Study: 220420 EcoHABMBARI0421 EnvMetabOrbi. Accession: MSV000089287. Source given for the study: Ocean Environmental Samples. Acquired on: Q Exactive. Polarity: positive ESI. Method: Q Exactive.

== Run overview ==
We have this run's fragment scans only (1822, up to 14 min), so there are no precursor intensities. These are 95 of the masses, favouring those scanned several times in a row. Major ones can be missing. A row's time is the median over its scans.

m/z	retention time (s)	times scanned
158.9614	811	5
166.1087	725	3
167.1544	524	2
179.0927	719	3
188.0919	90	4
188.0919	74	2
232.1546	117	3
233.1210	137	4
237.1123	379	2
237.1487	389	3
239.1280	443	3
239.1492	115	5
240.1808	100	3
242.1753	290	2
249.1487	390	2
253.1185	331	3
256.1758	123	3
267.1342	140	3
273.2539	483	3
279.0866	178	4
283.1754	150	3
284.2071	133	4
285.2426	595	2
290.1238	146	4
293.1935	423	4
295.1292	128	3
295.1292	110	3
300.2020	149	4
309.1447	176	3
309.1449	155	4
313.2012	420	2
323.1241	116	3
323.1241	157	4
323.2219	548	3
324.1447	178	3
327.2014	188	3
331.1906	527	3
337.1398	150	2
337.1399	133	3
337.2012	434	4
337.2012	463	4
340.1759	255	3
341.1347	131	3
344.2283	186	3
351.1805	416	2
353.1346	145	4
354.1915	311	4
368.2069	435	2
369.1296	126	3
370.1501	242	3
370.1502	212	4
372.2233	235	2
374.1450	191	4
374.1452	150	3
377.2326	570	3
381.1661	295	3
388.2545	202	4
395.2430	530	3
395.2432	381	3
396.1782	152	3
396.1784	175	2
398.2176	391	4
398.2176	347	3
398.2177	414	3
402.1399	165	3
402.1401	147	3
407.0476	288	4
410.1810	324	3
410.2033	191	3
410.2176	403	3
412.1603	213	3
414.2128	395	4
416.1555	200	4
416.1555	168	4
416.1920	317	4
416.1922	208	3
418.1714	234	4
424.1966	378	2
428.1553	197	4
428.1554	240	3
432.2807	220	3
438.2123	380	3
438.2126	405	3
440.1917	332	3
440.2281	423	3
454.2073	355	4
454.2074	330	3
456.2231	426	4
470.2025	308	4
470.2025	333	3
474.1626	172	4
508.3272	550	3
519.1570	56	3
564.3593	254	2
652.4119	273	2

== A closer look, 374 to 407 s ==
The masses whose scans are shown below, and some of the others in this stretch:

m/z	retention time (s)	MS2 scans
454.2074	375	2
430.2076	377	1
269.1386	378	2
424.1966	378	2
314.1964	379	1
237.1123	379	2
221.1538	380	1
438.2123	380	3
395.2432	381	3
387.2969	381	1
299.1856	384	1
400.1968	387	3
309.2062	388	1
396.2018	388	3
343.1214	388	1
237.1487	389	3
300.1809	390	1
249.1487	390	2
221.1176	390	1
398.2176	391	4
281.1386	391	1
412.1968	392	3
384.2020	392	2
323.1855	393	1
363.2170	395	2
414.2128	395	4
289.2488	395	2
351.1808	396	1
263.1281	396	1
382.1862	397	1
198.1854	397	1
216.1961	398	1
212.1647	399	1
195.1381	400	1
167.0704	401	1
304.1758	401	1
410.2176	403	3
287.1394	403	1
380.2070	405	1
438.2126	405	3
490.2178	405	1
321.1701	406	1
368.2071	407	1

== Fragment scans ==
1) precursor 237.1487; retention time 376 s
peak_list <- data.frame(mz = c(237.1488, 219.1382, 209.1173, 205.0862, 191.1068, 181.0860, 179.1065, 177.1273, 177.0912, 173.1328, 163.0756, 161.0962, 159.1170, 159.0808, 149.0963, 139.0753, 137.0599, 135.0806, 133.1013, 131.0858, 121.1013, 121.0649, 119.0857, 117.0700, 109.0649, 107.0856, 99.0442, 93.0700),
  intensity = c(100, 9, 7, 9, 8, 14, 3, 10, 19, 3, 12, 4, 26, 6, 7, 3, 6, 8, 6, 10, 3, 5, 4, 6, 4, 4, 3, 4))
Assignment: Likely formula C14H20O3 ([M+H]+, ion C14H21O3+). Estimated probability 0.89.
Peaks: m/z 93.0700 C7H9+ loss of C7H12O3; m/z 99.0442 C5H7O2+ loss of C9H14O; m/z 107.0856 C8H11+ loss of C6H10O3; m/z 109.0649 C7H9O+ loss of C7H12O2; m/z 117.0700 C9H9+ loss of C5H12O3; m/z 119.0857 C9H11+ loss of C5H10O3; m/z 121.0649 C8H9O+ loss of C6H12O2; m/z 121.1013 C9H13+ loss of C5H8O3; m/z 131.0858 C10H11+ loss of C4H10O3; m/z 133.1013 C10H13+ loss of C4H8O3; m/z 135.0806 C9H11O+ loss of C5H10O2; m/z 137.0599 C8H9O2+ loss of C6H12O; m/z 139.0753 C8H11O2+ loss of C6H10O; m/z 149.0963 C10H13O+ loss of C4H8O2; m/z 159.0808 C11H11O+; m/z 159.1170 C12H15+ loss of C2H6O3; m/z 161.0962 C11H13O+ loss of C3H8O2; m/z 163.0756 C10H11O2+ loss of C4H10O; m/z 173.1328 C13H17+ loss of CH2O2 + H2O; m/z 177.0912 C11H13O2+ loss of C3H8O; m/z 177.1273 C12H17O+ loss of C2H4O2; m/z 179.1065 C11H15O2+ loss of C3H6O; m/z 181.0860 C10H13O3+ loss of C4H8; m/z 191.1068 C12H15O2+ loss of C2H6O; m/z 209.1173 C12H17O3+ loss of C2H4; m/z 219.1382 C14H19O2+ loss of H2O; m/z 237.1488 precursor

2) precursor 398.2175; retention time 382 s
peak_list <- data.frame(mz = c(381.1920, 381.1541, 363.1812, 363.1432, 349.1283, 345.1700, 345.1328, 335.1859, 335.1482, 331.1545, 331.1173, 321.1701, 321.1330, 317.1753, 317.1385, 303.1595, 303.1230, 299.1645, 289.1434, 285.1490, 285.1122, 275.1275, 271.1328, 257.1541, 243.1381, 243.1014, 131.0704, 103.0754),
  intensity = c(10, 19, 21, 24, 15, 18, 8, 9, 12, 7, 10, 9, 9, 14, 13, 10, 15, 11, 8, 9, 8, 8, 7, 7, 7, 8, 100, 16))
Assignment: Likely formula C20H28O7 ([M+NH4]+, ion C20H32NO7+). Estimated probability 0.94.
Peaks: m/z 103.0754 C5H11O2+; m/z 131.0704 C6H11O3+; m/z 257.1541 C17H21O2+; m/z 271.1328 C17H19O3+; m/z 285.1122 C17H17O4+; m/z 285.1490 C18H21O3+; m/z 289.1434 C17H21O4+; m/z 299.1645 C19H23O3+; m/z 303.1230 C17H19O5+; m/z 303.1595 C18H23O4+; m/z 317.1385 C18H21O5+; m/z 317.1753 C19H25O4+; m/z 321.1330 C17H21O6+; m/z 321.1701 C18H25O5+ loss of C2H7NO2; m/z 331.1545 C19H23O5+; m/z 335.1482 C18H23O6+; m/z 335.1859 C19H27O5+ loss of CH5NO2; m/z 345.1700 C20H25O5+ loss of 2 H2O + NH3; m/z 363.1812 C20H27O6+ loss of H2O + NH3; m/z 381.1920 C20H29O7+ loss of NH3

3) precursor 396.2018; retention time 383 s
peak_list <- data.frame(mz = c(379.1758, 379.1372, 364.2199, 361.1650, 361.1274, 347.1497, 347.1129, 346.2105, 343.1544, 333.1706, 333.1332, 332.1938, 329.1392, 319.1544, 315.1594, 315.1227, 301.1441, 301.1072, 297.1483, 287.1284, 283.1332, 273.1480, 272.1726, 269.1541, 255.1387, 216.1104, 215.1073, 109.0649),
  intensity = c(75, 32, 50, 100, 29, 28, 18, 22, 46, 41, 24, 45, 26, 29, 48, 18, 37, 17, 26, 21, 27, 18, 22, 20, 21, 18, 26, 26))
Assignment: Likely formula C20H26O7 ([M+NH4]+, ion C20H30NO7+). Estimated probability 0.93.
Peaks: m/z 109.0649 C7H9O+; m/z 215.1073 C14H15O2+ loss of C6H15NO5; m/z 255.1387 C17H19O2+; m/z 269.1541 C18H21O2+; m/z 273.1480 C17H21O3+ loss of C3H9NO4; m/z 283.1332 C18H19O3+; m/z 287.1284 C17H19O4+; m/z 297.1483 C19H21O3+; m/z 301.1072 C17H17O5+; m/z 301.1441 C18H21O4+; m/z 315.1227 C18H19O5+; m/z 315.1594 C19H23O4+; m/z 319.1544 C18H23O5+ loss of C2H7NO2; m/z 329.1392 C19H21O5+; m/z 333.1332 C18H21O6+; m/z 333.1706 C19H25O5+ loss of CH5NO2; m/z 343.1544 C20H23O5+ loss of 2 H2O + NH3; m/z 347.1497 C19H23O6+; m/z 361.1650 C20H25O6+ loss of H2O + NH3; m/z 379.1758 C20H27O7+ loss of NH3

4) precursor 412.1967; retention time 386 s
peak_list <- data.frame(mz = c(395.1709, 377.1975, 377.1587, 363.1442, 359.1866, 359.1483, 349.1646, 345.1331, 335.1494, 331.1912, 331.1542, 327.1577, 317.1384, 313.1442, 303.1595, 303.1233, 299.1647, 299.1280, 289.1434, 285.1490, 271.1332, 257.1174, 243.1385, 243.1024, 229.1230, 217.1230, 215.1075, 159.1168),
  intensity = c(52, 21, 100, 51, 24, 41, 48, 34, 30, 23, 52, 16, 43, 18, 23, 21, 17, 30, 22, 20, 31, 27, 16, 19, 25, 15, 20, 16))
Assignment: Likely formula C20H26O8 ([M+NH4]+, ion C20H30NO8+). Estimated probability 0.97.
Peaks: m/z 159.1168 C12H15+; m/z 215.1075 C14H15O2+ loss of C6H15NO6; m/z 217.1230 C14H17O2+ loss of C6H13NO6; m/z 229.1230 C15H17O2+ loss of C5H13NO6; m/z 243.1385 C16H19O2+ loss of C4H11NO6; m/z 271.1332 C17H19O3+; m/z 285.1490 C18H21O3+; m/z 289.1434 C17H21O4+ loss of C3H9NO4; m/z 299.1280 C18H19O4+; m/z 299.1647 C19H23O3+; m/z 303.1233 C17H19O5+; m/z 303.1595 C18H23O4+ loss of C2H7NO4; m/z 313.1442 C19H21O4+; m/z 317.1384 C18H21O5+; m/z 331.1542 C19H23O5+; m/z 335.1494 C18H23O6+ loss of C2H7NO2; m/z 345.1331 C19H21O6+; m/z 349.1646 C19H25O6+ loss of CH5NO2; m/z 359.1483 C20H23O6+ loss of 2 H2O + NH3; m/z 363.1442 C19H23O7+; m/z 377.1587 C20H25O7+ loss of H2O + NH3; m/z 395.1709 C20H27O8+ loss of NH3

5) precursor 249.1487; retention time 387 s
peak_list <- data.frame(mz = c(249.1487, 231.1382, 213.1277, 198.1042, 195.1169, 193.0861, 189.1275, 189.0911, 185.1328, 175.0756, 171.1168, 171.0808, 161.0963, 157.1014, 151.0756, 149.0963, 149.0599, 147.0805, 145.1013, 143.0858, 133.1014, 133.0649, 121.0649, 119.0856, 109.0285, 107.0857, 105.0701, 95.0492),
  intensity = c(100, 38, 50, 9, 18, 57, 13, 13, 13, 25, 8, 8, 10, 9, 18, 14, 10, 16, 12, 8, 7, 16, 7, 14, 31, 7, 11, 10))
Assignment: Ion formula C15H21O3+; adduct and structure open. Estimated probability 1.00.
Peaks: m/z 95.0492 C6H7O+ loss of C9H14O2; m/z 105.0701 C8H9+ loss of C7H12O3; m/z 107.0857 C8H11+ loss of C7H10O3; m/z 109.0285 C6H5O2+ loss of C9H16O; m/z 119.0856 C9H11+ loss of C6H10O3; m/z 121.0649 C8H9O+ loss of C7H12O2; m/z 133.0649 C9H9O+ loss of C6H12O2; m/z 133.1014 C10H13+ loss of C5H8O3; m/z 143.0858 C11H11+ loss of C4H10O3; m/z 145.1013 C11H13+ loss of C4H8O3; m/z 147.0805 C10H11O+ loss of C5H10O2; m/z 149.0599 C9H9O2+ loss of C6H12O; m/z 149.0963 C10H13O+ loss of C5H8O2; m/z 151.0756 C9H11O2+ loss of C6H10O; m/z 157.1014 C12H13+ loss of C3H8O3; m/z 161.0963 C11H13O+ loss of C4H8O2; m/z 171.0808 C12H11O+; m/z 171.1168 C13H15+ loss of C2H6O3; m/z 175.0756 C11H11O2+ loss of C4H10O; m/z 185.1328 C14H17+ loss of CH2O2 + H2O; m/z 189.0911 C12H13O2+ loss of C3H8O; m/z 189.1275 C13H17O+ loss of C2H4O2; m/z 193.0861 C11H13O3+ loss of C4H8; m/z 195.1169 C15H15+ loss of 3 H2O; m/z 198.1042 C14H14O+•; m/z 213.1277 C15H17O+ loss of 2 H2O; m/z 231.1382 C15H19O2+ loss of H2O; m/z 249.1487 precursor

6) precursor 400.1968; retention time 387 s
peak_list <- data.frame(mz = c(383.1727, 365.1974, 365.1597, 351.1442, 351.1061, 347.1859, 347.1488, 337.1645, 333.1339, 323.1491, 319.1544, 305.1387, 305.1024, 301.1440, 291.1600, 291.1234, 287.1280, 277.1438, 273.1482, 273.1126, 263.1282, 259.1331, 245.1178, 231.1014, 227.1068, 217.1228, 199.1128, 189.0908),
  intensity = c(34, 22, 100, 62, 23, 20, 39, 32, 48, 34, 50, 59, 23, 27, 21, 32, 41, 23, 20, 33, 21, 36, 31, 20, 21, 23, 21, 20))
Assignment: Likely formula C19H26O8 ([M+NH4]+, ion C19H30NO8+). Estimated probability 0.97.
Peaks: m/z 189.0908 C12H13O2+; m/z 199.1128 C14H15O+; m/z 217.1228 C14H17O2+ loss of C5H13NO6; m/z 259.1331 C16H19O3+; m/z 263.1282 C15H19O4+ loss of C4H11NO4; m/z 273.1126 C16H17O4+; m/z 273.1482 C17H21O3+; m/z 277.1438 C16H21O4+ loss of C3H9NO4; m/z 287.1280 C17H19O4+; m/z 291.1234 C16H19O5+; m/z 291.1600 C17H23O4+ loss of C2H7NO4; m/z 301.1440 C18H21O4+; m/z 305.1024 C16H17O6+; m/z 305.1387 C17H21O5+; m/z 319.1544 C18H23O5+; m/z 323.1491 C17H23O6+ loss of C2H7NO2; m/z 333.1339 C18H21O6+; m/z 337.1645 C18H25O6+ loss of CH5NO2; m/z 347.1488 C19H23O6+ loss of 2 H2O + NH3; m/z 351.1442 C18H23O7+; m/z 365.1597 C19H25O7+ loss of H2O + NH3

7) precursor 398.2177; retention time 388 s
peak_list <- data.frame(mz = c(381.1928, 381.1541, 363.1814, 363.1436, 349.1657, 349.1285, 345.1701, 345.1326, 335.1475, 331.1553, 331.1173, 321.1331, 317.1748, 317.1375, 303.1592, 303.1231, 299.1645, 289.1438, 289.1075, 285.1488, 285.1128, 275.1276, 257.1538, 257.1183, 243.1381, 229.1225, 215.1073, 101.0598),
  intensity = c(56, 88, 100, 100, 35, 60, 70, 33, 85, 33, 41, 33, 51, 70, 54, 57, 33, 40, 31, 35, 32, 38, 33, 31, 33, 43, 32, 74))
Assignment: Likely formula C20H28O7 ([M+NH4]+, ion C20H32NO7+). Estimated probability 0.98.
Peaks: m/z 101.0598 C5H9O2+; m/z 215.1073 C14H15O2+; m/z 257.1538 C17H21O2+; m/z 285.1128 C17H17O4+; m/z 285.1488 C18H21O3+; m/z 289.1438 C17H21O4+; m/z 299.1645 C19H23O3+; m/z 303.1231 C17H19O5+; m/z 303.1592 C18H23O4+; m/z 317.1748 C19H25O4+; m/z 321.1331 C17H21O6+; m/z 331.1553 C19H23O5+; m/z 345.1701 C20H25O5+ loss of 2 H2O + NH3; m/z 349.1657 C19H25O6+; m/z 363.1814 C20H27O6+ loss of H2O + NH3

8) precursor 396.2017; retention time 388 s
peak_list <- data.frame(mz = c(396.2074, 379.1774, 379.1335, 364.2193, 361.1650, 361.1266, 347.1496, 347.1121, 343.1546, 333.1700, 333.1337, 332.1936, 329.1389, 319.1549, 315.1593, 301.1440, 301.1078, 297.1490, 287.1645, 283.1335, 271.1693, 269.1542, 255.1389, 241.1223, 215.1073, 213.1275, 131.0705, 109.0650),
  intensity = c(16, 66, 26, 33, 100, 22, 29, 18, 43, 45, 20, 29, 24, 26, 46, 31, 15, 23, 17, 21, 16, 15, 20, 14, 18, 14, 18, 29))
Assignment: Likely formula C20H26O7 ([M+NH4]+, ion C20H30NO7+). Estimated probability 0.94.
Peaks: m/z 109.0650 C7H9O+; m/z 131.0705 C6H11O3+; m/z 213.1275 C15H17O+ loss of C5H13NO6; m/z 215.1073 C14H15O2+ loss of C6H15NO5; m/z 255.1389 C17H19O2+; m/z 269.1542 C18H21O2+; m/z 271.1693 C18H23O2+ loss of C2H7NO5; m/z 283.1335 C18H19O3+; m/z 287.1645 C18H23O3+ loss of C2H7NO4; m/z 297.1490 C19H21O3+; m/z 301.1078 C17H17O5+; m/z 301.1440 C18H21O4+; m/z 315.1593 C19H23O4+; m/z 319.1549 C18H23O5+ loss of C2H7NO2; m/z 329.1389 C19H21O5+; m/z 333.1337 C18H21O6+; m/z 333.1700 C19H25O5+ loss of CH5NO2; m/z 343.1546 C20H23O5+ loss of 2 H2O + NH3; m/z 347.1496 C19H23O6+; m/z 361.1650 C20H25O6+ loss of H2O + NH3

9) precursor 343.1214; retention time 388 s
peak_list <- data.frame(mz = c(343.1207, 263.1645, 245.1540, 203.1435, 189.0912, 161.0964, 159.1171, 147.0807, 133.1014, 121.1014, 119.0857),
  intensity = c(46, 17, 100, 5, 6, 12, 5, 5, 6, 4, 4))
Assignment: Likely formula C16H22O6S ([M+H]+, ion C16H23O6S+). Estimated probability 0.71.
Peaks: m/z 119.0857 C9H11+; m/z 121.1014 C9H13+; m/z 133.1014 C10H13+; m/z 147.0807 C10H11O+ loss of C6H12O5S; m/z 159.1171 C12H15+ loss of C4H8O6S; m/z 161.0964 C11H13O+ loss of C5H10O5S; m/z 189.0912 C12H13O2+ loss of C4H10O4S; m/z 203.1435 C14H19O+ loss of C2H4O5S; m/z 245.1540 C16H21O2+ loss of H2O4S; m/z 263.1645 C16H23O3+ loss of SO3; m/z 343.1207 precursor

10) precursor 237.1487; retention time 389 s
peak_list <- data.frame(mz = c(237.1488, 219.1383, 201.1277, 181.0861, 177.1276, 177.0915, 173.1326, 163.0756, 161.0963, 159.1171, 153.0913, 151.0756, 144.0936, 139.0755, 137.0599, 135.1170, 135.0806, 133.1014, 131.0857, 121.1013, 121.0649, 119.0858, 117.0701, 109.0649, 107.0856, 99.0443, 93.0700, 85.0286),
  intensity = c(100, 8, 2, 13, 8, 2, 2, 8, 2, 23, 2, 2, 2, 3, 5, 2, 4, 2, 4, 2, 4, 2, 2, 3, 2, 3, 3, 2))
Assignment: Likely formula C14H20O3 ([M+H]+, ion C14H21O3+). Estimated probability 0.90.
Peaks: m/z 85.0286 C4H5O2+ loss of C10H16O; m/z 93.0700 C7H9+ loss of C7H12O3; m/z 99.0443 C5H7O2+ loss of C9H14O; m/z 107.0856 C8H11+ loss of C6H10O3; m/z 109.0649 C7H9O+ loss of C7H12O2; m/z 117.0701 C9H9+ loss of C5H12O3; m/z 119.0858 C9H11+ loss of C5H10O3; m/z 121.0649 C8H9O+ loss of C6H12O2; m/z 121.1013 C9H13+ loss of C5H8O3; m/z 131.0857 C10H11+ loss of C4H10O3; m/z 133.1014 C10H13+ loss of C4H8O3; m/z 135.0806 C9H11O+ loss of C5H10O2; m/z 135.1170 C10H15+ loss of C4H6O3; m/z 137.0599 C8H9O2+ loss of C6H12O; m/z 139.0755 C8H11O2+ loss of C6H10O; m/z 151.0756 C9H11O2+ loss of C5H10O; m/z 153.0913 C9H13O2+ loss of C5H8O; m/z 159.1171 C12H15+ loss of C2H6O3; m/z 161.0963 C11H13O+ loss of C3H8O2; m/z 163.0756 C10H11O2+ loss of C4H10O; m/z 173.1326 C13H17+ loss of CH2O2 + H2O; m/z 177.0915 C11H13O2+ loss of C3H8O; m/z 177.1276 C12H17O+ loss of C2H4O2; m/z 181.0861 C10H13O3+ loss of C4H8; m/z 201.1277 C14H17O+ loss of 2 H2O; m/z 219.1383 C14H19O2+ loss of H2O; m/z 237.1488 precursor

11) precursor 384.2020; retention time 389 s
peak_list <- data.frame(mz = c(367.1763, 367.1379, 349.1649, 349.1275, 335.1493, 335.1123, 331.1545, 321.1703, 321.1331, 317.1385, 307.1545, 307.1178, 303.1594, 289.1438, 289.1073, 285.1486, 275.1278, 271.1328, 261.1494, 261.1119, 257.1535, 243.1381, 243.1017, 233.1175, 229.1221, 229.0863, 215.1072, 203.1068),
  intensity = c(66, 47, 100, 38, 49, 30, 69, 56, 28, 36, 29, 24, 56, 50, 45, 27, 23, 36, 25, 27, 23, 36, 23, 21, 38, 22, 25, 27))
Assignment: Likely formula C19H26O7 ([M+NH4]+, ion C19H30NO7+). Estimated probability 0.96.
Peaks: m/z 203.1068 C13H15O2+ loss of C6H15NO5; m/z 233.1175 C14H17O3+ loss of C5H13NO4; m/z 243.1381 C16H19O2+; m/z 257.1535 C17H21O2+; m/z 261.1494 C16H21O3+ loss of C3H9NO4; m/z 271.1328 C17H19O3+; m/z 275.1278 C16H19O4+; m/z 285.1486 C18H21O3+; m/z 289.1073 C16H17O5+; m/z 289.1438 C17H21O4+; m/z 303.1594 C18H23O4+; m/z 307.1178 C16H19O6+; m/z 307.1545 C17H23O5+ loss of C2H7NO2; m/z 317.1385 C18H21O5+; m/z 321.1331 C17H21O6+; m/z 321.1703 C18H25O5+ loss of CH5NO2; m/z 331.1545 C19H23O5+ loss of 2 H2O + NH3; m/z 335.1493 C18H23O6+; m/z 349.1649 C19H25O6+ loss of H2O + NH3; m/z 367.1763 C19H27O7+ loss of NH3

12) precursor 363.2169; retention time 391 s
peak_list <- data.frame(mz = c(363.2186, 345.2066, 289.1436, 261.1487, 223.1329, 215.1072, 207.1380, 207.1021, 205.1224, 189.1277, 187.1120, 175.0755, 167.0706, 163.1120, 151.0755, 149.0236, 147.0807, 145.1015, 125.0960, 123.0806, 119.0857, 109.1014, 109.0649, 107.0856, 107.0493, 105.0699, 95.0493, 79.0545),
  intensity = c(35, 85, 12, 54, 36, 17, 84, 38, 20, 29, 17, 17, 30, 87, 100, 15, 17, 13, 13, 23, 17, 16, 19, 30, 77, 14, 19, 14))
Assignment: Ion formula C21H31O5+; adduct and structure open. Estimated probability 1.00.
Peaks: m/z 79.0545 C6H7+; m/z 95.0493 C6H7O+; m/z 105.0699 C8H9+; m/z 107.0493 C7H7O+; m/z 107.0856 C8H11+; m/z 109.0649 C7H9O+; m/z 109.1014 C8H13+; m/z 119.0857 C9H11+; m/z 123.0806 C8H11O+; m/z 125.0960 C8H13O+; m/z 145.1015 C11H13+; m/z 147.0807 C10H11O+; m/z 149.0236 C8H5O3+; m/z 151.0755 C9H11O2+; m/z 163.1120 C11H15O+; m/z 167.0706 C9H11O3+ loss of C12H20O2; m/z 175.0755 C11H11O2+ loss of C10H20O3; m/z 187.1120 C13H15O+ loss of C8H16O4; m/z 189.1277 C13H17O+ loss of C8H14O4; m/z 205.1224 C13H17O2+ loss of C8H14O3; m/z 207.1021 C12H15O3+ loss of C9H16O2; m/z 207.1380 C13H19O2+ loss of C8H12O3; m/z 215.1072 C14H15O2+ loss of C7H16O3; m/z 223.1329 C13H19O3+ loss of C8H12O2; m/z 261.1487 C16H21O3+ loss of C5H10O2; m/z 289.1436 C17H21O4+ loss of C4H10O; m/z 345.2066 C21H29O4+ loss of H2O; m/z 363.2186 precursor

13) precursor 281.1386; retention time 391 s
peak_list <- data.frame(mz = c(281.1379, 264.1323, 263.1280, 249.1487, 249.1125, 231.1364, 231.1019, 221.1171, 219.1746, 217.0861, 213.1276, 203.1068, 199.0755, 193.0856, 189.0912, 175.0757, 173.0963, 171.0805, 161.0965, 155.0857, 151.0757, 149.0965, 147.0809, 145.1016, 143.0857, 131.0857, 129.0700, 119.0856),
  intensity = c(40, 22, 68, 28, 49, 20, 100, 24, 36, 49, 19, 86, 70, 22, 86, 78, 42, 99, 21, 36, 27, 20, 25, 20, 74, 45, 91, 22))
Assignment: Likely formula C15H20O5 ([M+H]+, ion C15H21O5+). Estimated probability 0.85.
Peaks: m/z 119.0856 C9H11+ loss of C6H10O5; m/z 129.0700 C10H9+ loss of C5H12O5; m/z 131.0857 C10H11+ loss of C5H10O5; m/z 143.0857 C11H11+ loss of C4H10O5; m/z 145.1016 C11H13+ loss of C4H8O5; m/z 147.0809 C10H11O+ loss of C5H10O4; m/z 149.0965 C10H13O+ loss of C5H8O4; m/z 151.0757 C9H11O2+ loss of C6H10O3; m/z 155.0857 C12H11+; m/z 161.0965 C11H13O+ loss of C4H8O4; m/z 171.0805 C12H11O+; m/z 173.0963 C12H13O+ loss of C3H8O4; m/z 175.0757 C11H11O2+ loss of C4H10O3; m/z 189.0912 C12H13O2+ loss of C3H8O3; m/z 193.0856 C11H13O3+ loss of C4H8O2; m/z 199.0755 C13H11O2+; m/z 203.1068 C13H15O2+ loss of C2H6O3; m/z 217.0861 C13H13O3+; m/z 221.1171 C13H17O3+ loss of C2H4O2; m/z 231.1019 C14H15O3+; m/z 249.1125 C14H17O4+ loss of CH4O; m/z 263.1280 C15H19O4+ loss of H2O; m/z 281.1379 precursor

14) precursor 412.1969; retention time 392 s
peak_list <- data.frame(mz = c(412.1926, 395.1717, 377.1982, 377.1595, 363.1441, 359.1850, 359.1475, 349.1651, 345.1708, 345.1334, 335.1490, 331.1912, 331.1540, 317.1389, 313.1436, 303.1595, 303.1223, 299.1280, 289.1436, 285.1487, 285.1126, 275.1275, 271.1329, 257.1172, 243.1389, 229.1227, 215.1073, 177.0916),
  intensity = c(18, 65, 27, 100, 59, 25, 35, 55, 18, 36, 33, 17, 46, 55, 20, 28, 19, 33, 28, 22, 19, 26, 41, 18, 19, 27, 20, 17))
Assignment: Likely formula C20H26O8 ([M+NH4]+, ion C20H30NO8+). Estimated probability 0.97.
Peaks: m/z 177.0916 C11H13O2+; m/z 215.1073 C14H15O2+ loss of C6H15NO6; m/z 229.1227 C15H17O2+ loss of C5H13NO6; m/z 243.1389 C16H19O2+ loss of C4H11NO6; m/z 271.1329 C17H19O3+; m/z 275.1275 C16H19O4+ loss of C4H11NO4; m/z 285.1126 C17H17O4+; m/z 285.1487 C18H21O3+; m/z 289.1436 C17H21O4+ loss of C3H9NO4; m/z 299.1280 C18H19O4+; m/z 303.1223 C17H19O5+; m/z 303.1595 C18H23O4+ loss of C2H7NO4; m/z 313.1436 C19H21O4+; m/z 317.1389 C18H21O5+; m/z 331.1540 C19H23O5+; m/z 335.1490 C18H23O6+ loss of C2H7NO2; m/z 345.1334 C19H21O6+; m/z 349.1651 C19H25O6+ loss of CH5NO2; m/z 363.1441 C19H23O7+; m/z 377.1595 C20H25O7+ loss of H2O + NH3; m/z 395.1717 C20H27O8+ loss of NH3; m/z 412.1926 precursor

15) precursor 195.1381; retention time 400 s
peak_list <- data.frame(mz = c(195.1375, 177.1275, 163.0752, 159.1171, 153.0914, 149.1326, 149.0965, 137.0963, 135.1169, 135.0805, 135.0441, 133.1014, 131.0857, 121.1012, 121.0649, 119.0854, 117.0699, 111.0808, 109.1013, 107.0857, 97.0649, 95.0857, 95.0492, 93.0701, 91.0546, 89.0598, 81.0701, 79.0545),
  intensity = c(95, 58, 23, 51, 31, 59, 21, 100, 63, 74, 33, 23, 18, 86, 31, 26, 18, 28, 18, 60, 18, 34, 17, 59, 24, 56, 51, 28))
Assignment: Ion formula C12H19O2+; adduct and structure open. Estimated probability 1.00.
Peaks: m/z 79.0545 C6H7+ loss of C6H12O2; m/z 81.0701 C6H9+ loss of C6H10O2; m/z 91.0546 C7H7+ loss of C5H12O2; m/z 93.0701 C7H9+ loss of C5H10O2; m/z 95.0492 C6H7O+ loss of C6H12O; m/z 95.0857 C7H11+ loss of C5H8O2; m/z 97.0649 C6H9O+ loss of C6H10O; m/z 107.0857 C8H11+ loss of C4H8O2; m/z 109.1013 C8H13+ loss of C4H6O2; m/z 111.0808 C7H11O+ loss of C5H8O; m/z 117.0699 C9H9+; m/z 119.0854 C9H11+ loss of C3H8O2; m/z 121.0649 C8H9O+ loss of C4H10O; m/z 121.1012 C9H13+ loss of C3H6O2; m/z 131.0857 C10H11+; m/z 133.1014 C10H13+ loss of C2H6O2; m/z 135.0805 C9H11O+ loss of C3H8O; m/z 135.1169 C10H15+ loss of C2H4O2; m/z 137.0963 C9H13O+ loss of C3H6O; m/z 149.0965 C10H13O+ loss of C2H6O; m/z 149.1326 C11H17+ loss of CH2O2; m/z 153.0914 C9H13O2+ loss of C3H6; m/z 159.1171 C12H15+ loss of 2 H2O; m/z 177.1275 C12H17O+ loss of H2O; m/z 195.1375 precursor

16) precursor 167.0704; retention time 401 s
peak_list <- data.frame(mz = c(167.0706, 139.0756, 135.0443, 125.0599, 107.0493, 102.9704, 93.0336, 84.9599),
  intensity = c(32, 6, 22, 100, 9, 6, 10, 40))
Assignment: Ion formula C9H11O3+; adduct and structure open. Estimated probability 1.00.
Peaks: m/z 93.0336 C6H5O+ loss of C3H6O2; m/z 107.0493 C7H7O+ loss of C2H4O2; m/z 125.0599 C7H9O2+ loss of C2H2O; m/z 135.0443 C8H7O2+ loss of CH4O; m/z 139.0756 C8H11O2+ loss of CO; m/z 167.0706 precursor

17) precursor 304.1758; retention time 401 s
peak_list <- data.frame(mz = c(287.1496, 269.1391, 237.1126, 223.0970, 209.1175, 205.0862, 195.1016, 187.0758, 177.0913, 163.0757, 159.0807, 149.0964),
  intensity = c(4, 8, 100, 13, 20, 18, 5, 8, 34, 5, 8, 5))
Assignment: Likely formula C14H22O6 ([M+NH4]+, ion C14H26NO6+). Estimated probability 0.97.
Peaks: m/z 149.0964 C10H13O+; m/z 159.0807 C11H11O+; m/z 163.0757 C10H11O2+; m/z 177.0913 C11H13O2+; m/z 187.0758 C12H11O2+; m/z 195.1016 C11H15O3+; m/z 205.0862 C12H13O3+; m/z 209.1175 C12H17O3+; m/z 223.0970 C12H15O4+; m/z 237.1126 C13H17O4+; m/z 269.1391 C14H21O5+ loss of H2O + NH3; m/z 287.1496 C14H23O6+ loss of NH3

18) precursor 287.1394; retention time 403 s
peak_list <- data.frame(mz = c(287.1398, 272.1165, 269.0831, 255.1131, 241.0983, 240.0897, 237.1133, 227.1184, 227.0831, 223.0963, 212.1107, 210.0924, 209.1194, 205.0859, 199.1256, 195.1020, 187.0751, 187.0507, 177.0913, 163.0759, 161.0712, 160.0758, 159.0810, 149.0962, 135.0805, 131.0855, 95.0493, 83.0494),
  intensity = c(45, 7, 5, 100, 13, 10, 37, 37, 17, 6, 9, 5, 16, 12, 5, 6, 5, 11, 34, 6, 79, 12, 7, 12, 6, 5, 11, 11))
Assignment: Likely formula C16H18N2O3 ([M+H]+, ion C16H19N2O3+). Estimated probability 0.85.
Peaks: m/z 83.0494 C5H7O+; m/z 95.0493 C6H7O+ loss of C10H12N2O2; m/z 131.0855 C10H11+ loss of C6H8N2O3; m/z 135.0805 C9H11O+ loss of C7H8N2O2; m/z 149.0962 C10H13O+ loss of C6H6N2O2; m/z 159.0810 C11H11O+ loss of C5H8N2O2; m/z 160.0758 C10H10NO+ loss of C6H9NO2; m/z 161.0712 C9H9N2O+ loss of C7H10O2; m/z 177.0913 C11H13O2+ loss of C5H6N2O; m/z 187.0507 C10H7N2O2+ loss of C6H12O; m/z 187.0751 C12H11O2+ loss of C4H8N2O; m/z 195.1020 C11H15O3+ loss of C5H4N2; m/z 205.0859 C12H13O3+ loss of C4H6N2; m/z 209.1194 C15H15N+•; m/z 210.0924 C14H12NO+ loss of C2H7NO2; m/z 227.1184 C14H15N2O+ loss of C2H4O2; m/z 240.0897 C14H12N2O2+•; m/z 241.0983 C14H13N2O2+ loss of C2H6O; m/z 255.1131 C15H15N2O2+ loss of CH4O; m/z 287.1398 precursor

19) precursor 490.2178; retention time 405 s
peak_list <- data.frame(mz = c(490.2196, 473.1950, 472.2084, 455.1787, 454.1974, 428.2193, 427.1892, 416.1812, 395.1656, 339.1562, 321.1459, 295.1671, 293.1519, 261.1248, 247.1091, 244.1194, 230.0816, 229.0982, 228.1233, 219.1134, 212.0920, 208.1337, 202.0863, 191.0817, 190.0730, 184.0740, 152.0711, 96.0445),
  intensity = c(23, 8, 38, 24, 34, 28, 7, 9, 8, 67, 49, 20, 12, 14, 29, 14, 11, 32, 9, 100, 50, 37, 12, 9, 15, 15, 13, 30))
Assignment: Likely formula C24H31N3O8 ([M+H]+, ion C24H32N3O8+). Estimated probability 0.84.
Peaks: m/z 96.0445 C5H6NO+; m/z 152.0711 C8H10NO2+; m/z 190.0730 C10H10N2O2+•; m/z 191.0817 C10H11N2O2+; m/z 202.0863 C12H12NO2+; m/z 208.1337 C12H18NO2+; m/z 212.0920 C10H14NO4+; m/z 219.1134 C12H15N2O2+; m/z 228.1233 C11H18NO4+; m/z 229.0982 C13H13N2O2+; m/z 230.0816 C13H12NO3+; m/z 293.1519 C18H19N3O+•; m/z 321.1459 C16H21N2O5+ loss of C8H11NO3; m/z 339.1562 C16H23N2O6+ loss of C8H9NO2; m/z 416.1812 C21H26N3O6+ loss of C3H6O2; m/z 428.2193 C23H30N3O5+ loss of CH2O3; m/z 454.1974 C24H28N3O6+ loss of 2 H2O; m/z 472.2084 C24H30N3O7+ loss of H2O; m/z 490.2196 precursor

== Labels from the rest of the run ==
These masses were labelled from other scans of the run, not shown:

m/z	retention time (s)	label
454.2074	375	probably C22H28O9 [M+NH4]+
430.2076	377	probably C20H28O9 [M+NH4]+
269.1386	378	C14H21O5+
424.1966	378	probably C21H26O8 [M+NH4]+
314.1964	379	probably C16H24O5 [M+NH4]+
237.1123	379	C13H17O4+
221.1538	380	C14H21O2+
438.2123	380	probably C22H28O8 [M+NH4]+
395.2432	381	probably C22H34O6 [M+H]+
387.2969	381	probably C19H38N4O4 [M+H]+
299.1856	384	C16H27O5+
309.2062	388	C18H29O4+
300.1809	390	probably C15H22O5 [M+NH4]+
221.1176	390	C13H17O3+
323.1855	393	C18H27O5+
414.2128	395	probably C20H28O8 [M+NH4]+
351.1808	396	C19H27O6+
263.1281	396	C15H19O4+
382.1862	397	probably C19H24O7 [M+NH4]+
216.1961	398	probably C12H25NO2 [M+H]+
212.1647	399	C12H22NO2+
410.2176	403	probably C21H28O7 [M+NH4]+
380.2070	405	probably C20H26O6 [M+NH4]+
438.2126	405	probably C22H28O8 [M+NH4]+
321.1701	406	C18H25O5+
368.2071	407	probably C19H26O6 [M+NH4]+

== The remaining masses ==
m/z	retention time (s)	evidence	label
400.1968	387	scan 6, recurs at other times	probably C19H26O8 [M+NH4]+ (perhaps background, or a peak's tail)
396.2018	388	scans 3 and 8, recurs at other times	probably C20H26O7 [M+NH4]+ (perhaps background, or a peak's tail)
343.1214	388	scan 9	probably C16H22O6S [M+H]+
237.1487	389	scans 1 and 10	probably C14H20O3 [M+H]+
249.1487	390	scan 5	C15H21O3+
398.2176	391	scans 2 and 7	probably C20H28O7 [M+NH4]+
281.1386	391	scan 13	probably C15H20O5 [M+H]+
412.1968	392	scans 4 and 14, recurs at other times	probably C20H26O8 [M+NH4]+ (perhaps background, or a peak's tail)
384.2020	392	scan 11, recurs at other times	probably C19H26O7 [M+NH4]+ (perhaps background, or a peak's tail)
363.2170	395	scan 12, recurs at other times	C21H31O5+ (perhaps background, or a peak's tail)
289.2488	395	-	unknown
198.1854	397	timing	probably [M+H-H2O]+ of the molecule that gives 216.1961 (C12H25NO2)
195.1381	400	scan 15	C12H19O2+
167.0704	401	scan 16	C9H11O3+
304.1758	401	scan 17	probably C14H22O6 [M+NH4]+
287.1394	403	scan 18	probably C16H18N2O3 [M+H]+
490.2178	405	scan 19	probably C24H31N3O8 [M+H]+

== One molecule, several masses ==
- At 398 s, 2 masses probably come from one molecule, C12H25NO2: 216.1961 [M+H]+ and 198.1854 [M+H-H2O]+.